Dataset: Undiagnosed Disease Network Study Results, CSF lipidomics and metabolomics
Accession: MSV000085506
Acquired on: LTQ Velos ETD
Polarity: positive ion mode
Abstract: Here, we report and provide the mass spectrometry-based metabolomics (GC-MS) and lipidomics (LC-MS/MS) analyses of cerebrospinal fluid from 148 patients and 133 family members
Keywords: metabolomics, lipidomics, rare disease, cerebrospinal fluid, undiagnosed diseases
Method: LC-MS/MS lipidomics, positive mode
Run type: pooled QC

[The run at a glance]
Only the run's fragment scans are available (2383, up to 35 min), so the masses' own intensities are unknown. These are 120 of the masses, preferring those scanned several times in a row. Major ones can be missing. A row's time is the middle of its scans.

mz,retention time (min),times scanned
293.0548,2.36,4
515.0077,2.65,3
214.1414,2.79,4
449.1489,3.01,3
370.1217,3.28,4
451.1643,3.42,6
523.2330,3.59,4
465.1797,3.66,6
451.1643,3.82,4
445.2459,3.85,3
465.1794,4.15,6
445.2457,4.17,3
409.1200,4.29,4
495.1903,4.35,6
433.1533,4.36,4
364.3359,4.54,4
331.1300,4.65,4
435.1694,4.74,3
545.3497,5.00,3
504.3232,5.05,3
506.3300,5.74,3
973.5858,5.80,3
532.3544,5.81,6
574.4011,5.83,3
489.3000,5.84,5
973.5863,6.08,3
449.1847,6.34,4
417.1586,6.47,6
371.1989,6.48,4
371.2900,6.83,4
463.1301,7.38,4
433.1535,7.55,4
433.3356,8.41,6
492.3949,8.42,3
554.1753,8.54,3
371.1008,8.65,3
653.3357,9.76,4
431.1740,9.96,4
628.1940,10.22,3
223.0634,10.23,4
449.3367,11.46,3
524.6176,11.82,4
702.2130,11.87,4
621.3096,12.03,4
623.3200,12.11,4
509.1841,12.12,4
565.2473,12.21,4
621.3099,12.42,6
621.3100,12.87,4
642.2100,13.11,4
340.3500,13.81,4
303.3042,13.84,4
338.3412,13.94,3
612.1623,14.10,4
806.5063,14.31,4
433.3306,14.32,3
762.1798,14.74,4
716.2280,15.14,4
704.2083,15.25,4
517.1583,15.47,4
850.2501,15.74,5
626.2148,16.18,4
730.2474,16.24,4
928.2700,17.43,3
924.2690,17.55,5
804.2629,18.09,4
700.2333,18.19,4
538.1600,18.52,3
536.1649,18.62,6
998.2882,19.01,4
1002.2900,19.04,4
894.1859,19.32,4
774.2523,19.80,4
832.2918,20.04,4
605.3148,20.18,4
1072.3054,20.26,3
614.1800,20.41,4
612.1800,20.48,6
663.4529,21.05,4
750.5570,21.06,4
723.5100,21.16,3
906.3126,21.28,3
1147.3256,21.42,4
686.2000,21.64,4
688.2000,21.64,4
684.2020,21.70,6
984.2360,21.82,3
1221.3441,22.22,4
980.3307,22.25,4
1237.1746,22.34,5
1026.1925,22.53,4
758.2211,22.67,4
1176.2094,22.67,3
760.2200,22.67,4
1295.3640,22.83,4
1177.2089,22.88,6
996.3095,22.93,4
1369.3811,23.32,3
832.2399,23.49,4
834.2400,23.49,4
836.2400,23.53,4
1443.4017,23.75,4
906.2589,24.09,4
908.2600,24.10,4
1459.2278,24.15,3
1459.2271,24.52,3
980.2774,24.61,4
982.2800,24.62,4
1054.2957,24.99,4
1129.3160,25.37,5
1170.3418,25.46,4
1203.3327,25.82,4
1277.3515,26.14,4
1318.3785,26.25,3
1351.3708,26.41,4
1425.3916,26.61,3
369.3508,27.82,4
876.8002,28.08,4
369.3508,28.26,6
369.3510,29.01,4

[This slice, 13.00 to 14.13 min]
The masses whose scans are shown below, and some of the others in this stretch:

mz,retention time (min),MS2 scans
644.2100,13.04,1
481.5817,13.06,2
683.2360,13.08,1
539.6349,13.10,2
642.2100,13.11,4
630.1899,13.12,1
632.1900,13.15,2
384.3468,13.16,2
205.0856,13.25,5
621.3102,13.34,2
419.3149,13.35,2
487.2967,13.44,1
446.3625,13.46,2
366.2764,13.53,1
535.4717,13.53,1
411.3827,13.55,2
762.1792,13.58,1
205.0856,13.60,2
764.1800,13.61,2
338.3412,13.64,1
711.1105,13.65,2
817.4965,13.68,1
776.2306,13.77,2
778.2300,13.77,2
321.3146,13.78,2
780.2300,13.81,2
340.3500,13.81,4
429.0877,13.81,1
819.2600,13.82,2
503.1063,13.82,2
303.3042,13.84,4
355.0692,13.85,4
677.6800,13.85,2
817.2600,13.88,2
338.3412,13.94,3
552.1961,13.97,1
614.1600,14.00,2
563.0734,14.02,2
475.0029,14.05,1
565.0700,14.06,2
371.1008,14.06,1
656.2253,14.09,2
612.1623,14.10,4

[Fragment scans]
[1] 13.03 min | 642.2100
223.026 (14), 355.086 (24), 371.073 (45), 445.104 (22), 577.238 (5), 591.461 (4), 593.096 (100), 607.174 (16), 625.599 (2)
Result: Likely siloxane background ion. A better scan would help confirm this. (p = 0.93)

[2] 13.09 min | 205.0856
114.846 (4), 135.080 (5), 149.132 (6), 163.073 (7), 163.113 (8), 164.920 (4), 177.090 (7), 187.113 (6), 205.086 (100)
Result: Best ion formula, uncertain: C12H13O3+.

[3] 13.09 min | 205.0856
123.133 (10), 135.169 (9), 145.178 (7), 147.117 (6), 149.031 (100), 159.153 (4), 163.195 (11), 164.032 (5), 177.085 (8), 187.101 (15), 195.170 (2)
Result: Best ion formula, uncertain: C12H13O3+. Possibly formed in the source. Some main peaks are unassigned, so the spectrum may be mixed.

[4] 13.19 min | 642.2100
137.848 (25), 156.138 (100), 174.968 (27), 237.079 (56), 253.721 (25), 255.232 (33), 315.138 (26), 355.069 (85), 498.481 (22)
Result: Likely siloxane background ion. A better scan would help confirm this. (p = 0.93)

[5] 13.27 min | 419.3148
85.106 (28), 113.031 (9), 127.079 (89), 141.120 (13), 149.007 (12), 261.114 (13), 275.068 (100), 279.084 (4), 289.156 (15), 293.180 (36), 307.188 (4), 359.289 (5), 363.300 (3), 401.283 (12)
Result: Composition C26H43O4+; not identified further. A better scan would help confirm this. Some main peaks are unassigned, so the spectrum may be mixed.

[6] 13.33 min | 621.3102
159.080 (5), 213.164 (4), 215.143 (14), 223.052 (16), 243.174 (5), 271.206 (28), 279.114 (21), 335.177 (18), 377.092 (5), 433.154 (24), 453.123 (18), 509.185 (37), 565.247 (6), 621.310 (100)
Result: C33H51O7P2+; most likely C33H50O7P2 as [M+H]+. No structure assigned. (p = 0.96).
Peaks: 621.310: C33H51O7P2+ (precursor) | 565.247: C29H43O7P2+ loss of C4H8 | 509.185: C25H35O7P2+ | 453.123: C21H27O7P2+ | 433.154: C19H31O7P2+ | 377.092: C15H23O7P2+ | 271.206: C19H27O+ | 243.174: C17H23O+ | 223.052: C11H12O3P+ | 215.143: C15H19O+ | 213.164: C16H21+ | 159.080: C11H11O+

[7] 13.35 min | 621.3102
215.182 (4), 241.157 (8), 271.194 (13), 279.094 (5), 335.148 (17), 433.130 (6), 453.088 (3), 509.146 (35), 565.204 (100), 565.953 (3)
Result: Composition C33H51O7P2+; not identified further. A better scan would help confirm this. Some main peaks are unassigned, so the spectrum may be mixed.

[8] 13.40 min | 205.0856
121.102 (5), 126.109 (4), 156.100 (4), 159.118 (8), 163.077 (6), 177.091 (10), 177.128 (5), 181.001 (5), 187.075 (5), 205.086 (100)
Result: Best ion formula, uncertain: C12H13O3+.

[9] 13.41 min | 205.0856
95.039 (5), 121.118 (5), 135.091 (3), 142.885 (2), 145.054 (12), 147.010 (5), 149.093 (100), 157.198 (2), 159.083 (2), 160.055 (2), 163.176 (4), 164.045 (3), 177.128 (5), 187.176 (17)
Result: Best ion formula, uncertain: C12H13O3+. A better scan would help confirm this. Some main peaks are unassigned, so the spectrum may be mixed.

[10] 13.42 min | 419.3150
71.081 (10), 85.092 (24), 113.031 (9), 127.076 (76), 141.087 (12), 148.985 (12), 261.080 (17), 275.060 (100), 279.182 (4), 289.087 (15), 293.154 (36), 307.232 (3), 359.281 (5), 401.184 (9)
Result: Composition C26H43O4+; not identified further. A better scan would help confirm this. Some main peaks are unassigned, so the spectrum may be mixed.

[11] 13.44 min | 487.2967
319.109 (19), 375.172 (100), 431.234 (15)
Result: [M+H]+ of C29H43O4P; best candidate, uncertain: CC(C)(C)c1cc2c(c(C(C)(C)C)c1)OP(=O)(O)Oc1c(cc(C(C)(C)C)cc1C(C)(C)C)C2. (p = 0.54).
Chance of each structure for C29H43O4P [M+H]+: CC(C)(C)c1cc2c(c(C(C)(C)C)c1)OP(=O)(O)Oc1c(cc(C(C)(C)C)cc1C(C)(C)C)C2 (0.54) | CC(C)(C)c1ccc2c(C(C)(C)C)c1Cc1c(C(C)(C)C)ccc(c1C(C)(C)C)OP(=O)(O)O2 (0.04) | COP1(=O)Oc2c(cc(C(C)(C)C)cc2C(C)(C)C)-c2cc(C(C)(C)C)cc(C(C)(C)C)c2O1 (0.04) | CC(C)(C)c1cc2c(c(C(C)(C)C)c1)Cc1c(cc(C(C)(C)C)cc1C(C)(C)C)OP(=O)(O)O2 (0.04) | not listed (0.34)
Peaks: 431.234: C25H36O4P+ loss of C4H8 | 375.172: C21H28O4P+ | 319.109: C17H20O4P+

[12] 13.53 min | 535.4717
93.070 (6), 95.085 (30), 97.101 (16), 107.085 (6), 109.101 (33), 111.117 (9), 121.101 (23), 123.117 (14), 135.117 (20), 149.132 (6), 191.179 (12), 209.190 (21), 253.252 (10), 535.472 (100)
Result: Best ion formula, uncertain: C34H63O4+.
Peaks: 535.472: C34H63O4+ (precursor) | 253.252: C17H33O+ | 209.190: C14H25O+ | 191.179: C14H23+ | 149.132: C11H17+ | 135.117: C10H15+ | 123.117: C9H15+ | 121.101: C9H13+ | 111.117: C8H15+ | 109.101: C8H13+ | 107.085: C8H11+ | 97.101: C7H13+ | 95.085: C7H11+ | 93.070: C7H9+

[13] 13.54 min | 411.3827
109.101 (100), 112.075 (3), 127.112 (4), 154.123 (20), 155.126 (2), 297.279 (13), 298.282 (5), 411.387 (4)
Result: C26H51O3+; most likely C26H50O3 as [M+H]+. No structure assigned. (p = 0.71).
Peaks: 411.387: C26H51O3+ (precursor) | 297.279: C19H37O2+ | 127.112: C8H15O+ | 109.101: C8H13+

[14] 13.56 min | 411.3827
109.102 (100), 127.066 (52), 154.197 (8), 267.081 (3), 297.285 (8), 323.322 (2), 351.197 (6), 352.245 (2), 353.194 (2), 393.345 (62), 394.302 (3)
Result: Best ion formula, uncertain: C26H51O3+. A better scan would help confirm this.

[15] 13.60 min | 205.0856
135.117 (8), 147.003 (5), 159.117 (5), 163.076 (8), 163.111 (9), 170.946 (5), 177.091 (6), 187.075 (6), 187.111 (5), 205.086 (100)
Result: Best ion formula, uncertain: C12H13O3+.

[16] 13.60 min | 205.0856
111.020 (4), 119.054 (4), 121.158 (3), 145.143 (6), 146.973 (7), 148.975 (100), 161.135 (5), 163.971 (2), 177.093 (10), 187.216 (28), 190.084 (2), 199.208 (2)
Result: Best ion formula, uncertain: C12H13O3+. A better scan would help confirm this. Some main peaks are unassigned, so the spectrum may be mixed.

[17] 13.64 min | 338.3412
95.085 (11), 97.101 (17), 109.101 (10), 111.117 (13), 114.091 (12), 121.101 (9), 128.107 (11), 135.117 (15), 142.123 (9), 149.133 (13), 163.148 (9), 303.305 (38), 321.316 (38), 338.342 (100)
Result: A weak lead: FA 22:1 amide, C22H43NO, [M+H]+. (p = 0.60).
Peaks: 338.342: C22H44NO+ (precursor) | 321.316: C22H41O+ loss of NH3 | 303.305: C22H39+ loss of H2O + NH3 | 163.148: C12H19+ | 149.133: C11H17+ | 142.123: C8H16NO+ | 135.117: C10H15+ | 128.107: C7H14NO+ | 121.101: C9H13+ | 114.091: C6H12NO+ | 111.117: C8H15+ | 109.101: C8H13+ | 97.101: C7H13+ | 95.085: C7H11+

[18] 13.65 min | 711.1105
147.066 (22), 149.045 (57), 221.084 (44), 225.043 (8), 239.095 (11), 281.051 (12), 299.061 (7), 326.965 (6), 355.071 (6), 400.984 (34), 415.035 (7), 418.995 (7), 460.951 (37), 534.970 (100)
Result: Likely siloxane background ion. (p = 0.95)

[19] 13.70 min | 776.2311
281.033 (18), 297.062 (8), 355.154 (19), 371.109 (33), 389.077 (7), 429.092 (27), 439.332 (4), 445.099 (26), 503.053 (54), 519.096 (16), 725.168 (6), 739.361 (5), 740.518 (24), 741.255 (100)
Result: Likely siloxane background ion. A better scan would help confirm this. (p = 0.93)

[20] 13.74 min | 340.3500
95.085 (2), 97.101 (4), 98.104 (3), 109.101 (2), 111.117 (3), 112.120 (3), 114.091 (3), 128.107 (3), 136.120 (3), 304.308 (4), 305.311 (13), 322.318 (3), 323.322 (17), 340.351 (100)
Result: Fragments with one fitting formula: 111.117 C8H15+, 97.101 C7H13+.

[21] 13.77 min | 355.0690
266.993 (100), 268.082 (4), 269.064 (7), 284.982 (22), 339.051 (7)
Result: Likely siloxane background ion. A better scan would help confirm this. (p = 0.93)

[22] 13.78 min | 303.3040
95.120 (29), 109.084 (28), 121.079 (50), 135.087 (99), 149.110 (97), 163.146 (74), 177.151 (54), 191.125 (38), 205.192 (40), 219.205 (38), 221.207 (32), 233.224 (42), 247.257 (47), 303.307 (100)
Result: Best ion formula, uncertain: C22H39+. A better scan would help confirm this. Some main peaks are unassigned, so the spectrum may be mixed.

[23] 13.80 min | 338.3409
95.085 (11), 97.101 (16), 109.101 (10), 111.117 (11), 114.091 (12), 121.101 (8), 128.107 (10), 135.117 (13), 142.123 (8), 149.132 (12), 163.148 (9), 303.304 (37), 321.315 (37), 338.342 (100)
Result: A weak lead: FA 22:1 amide, C22H43NO, [M+H]+. (p = 0.60).
Peaks: 338.342: C22H44NO+ (precursor) | 321.315: C22H41O+ loss of NH3 | 303.304: C22H39+ loss of H2O + NH3 | 163.148: C12H19+ | 149.132: C11H17+ | 142.123: C8H16NO+ | 135.117: C10H15+ | 128.107: C7H14NO+ | 121.101: C9H13+ | 114.091: C6H12NO+ | 111.117: C8H15+ | 109.101: C8H13+ | 97.101: C7H13+ | 95.085: C7H11+

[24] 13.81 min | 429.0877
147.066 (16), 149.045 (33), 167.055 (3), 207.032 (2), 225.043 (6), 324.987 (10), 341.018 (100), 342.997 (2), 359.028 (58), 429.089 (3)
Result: Likely siloxane background ion. (p = 0.95)

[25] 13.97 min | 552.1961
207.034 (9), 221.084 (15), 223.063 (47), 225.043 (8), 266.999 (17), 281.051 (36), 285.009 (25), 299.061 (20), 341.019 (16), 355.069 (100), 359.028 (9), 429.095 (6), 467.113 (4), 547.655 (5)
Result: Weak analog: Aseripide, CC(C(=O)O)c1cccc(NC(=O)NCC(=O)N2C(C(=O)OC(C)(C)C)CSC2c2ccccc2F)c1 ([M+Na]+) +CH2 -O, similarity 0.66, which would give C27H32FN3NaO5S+.

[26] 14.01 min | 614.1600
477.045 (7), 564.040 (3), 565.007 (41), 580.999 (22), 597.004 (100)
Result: Likely siloxane background ion. A better scan would help confirm this. (p = 0.93)

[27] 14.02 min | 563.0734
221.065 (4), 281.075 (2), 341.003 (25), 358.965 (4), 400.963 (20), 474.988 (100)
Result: Likely inorganic or metal-containing ion. (p = 0.80)

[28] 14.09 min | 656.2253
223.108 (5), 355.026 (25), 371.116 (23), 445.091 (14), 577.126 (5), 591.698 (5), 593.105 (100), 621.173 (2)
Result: Likely siloxane background ion. A better scan would help confirm this. (p = 0.93)

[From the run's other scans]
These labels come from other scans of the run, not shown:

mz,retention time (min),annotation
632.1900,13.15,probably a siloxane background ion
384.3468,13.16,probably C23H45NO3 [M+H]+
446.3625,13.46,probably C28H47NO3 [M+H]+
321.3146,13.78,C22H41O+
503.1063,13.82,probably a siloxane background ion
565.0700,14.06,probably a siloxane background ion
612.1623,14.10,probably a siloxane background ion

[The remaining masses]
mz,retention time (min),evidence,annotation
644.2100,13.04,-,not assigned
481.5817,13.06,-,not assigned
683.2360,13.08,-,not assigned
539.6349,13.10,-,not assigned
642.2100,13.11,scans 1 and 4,probably a siloxane background ion
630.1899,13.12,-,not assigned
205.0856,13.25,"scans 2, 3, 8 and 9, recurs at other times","tentatively C12H13O3+ (perhaps background, or a peak's tail)"
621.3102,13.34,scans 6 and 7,probably C33H50O7P2 [M+H]+
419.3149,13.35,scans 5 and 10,probably C26H43O4+ (the spectrum may be mixed)
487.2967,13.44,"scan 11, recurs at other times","tentatively CC(C)(C)c1cc2c(c(C(C)(C)C)c1)OP(=O)(O)Oc1c(cc(C(C)(C)C)cc1C(C)(C)C)C2, C29H43O4P [M+H]+, usually a lab contaminant (perhaps background, or a peak's tail)"
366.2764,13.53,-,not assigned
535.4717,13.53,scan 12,tentatively C34H63O4+
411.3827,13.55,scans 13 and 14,probably C26H50O3 [M+H]+
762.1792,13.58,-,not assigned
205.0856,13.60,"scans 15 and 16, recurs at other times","tentatively C12H13O3+ (perhaps background, or a peak's tail)"
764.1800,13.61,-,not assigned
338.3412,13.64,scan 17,"tentatively FA 22:1 amide, C22H43NO [M+H]+, usually a lab contaminant"
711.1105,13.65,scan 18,probably a siloxane background ion
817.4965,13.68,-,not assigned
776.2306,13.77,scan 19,probably a siloxane background ion
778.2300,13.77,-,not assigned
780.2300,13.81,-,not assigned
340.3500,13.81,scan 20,not assigned
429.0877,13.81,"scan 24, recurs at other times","probably a siloxane background ion (perhaps background, or a peak's tail)"
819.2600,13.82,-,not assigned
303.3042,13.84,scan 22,tentatively C22H39+ (the spectrum may be mixed)
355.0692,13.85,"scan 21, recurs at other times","probably a siloxane background ion (perhaps background, or a peak's tail)"
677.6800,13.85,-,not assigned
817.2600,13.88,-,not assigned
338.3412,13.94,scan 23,"tentatively FA 22:1 amide, C22H43NO [M+H]+, usually a lab contaminant"
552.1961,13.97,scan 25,not assigned
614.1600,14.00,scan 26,probably a siloxane background ion
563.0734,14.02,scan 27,probably an inorganic or metal-containing ion
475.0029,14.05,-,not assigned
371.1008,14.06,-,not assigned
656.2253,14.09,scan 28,probably a siloxane background ion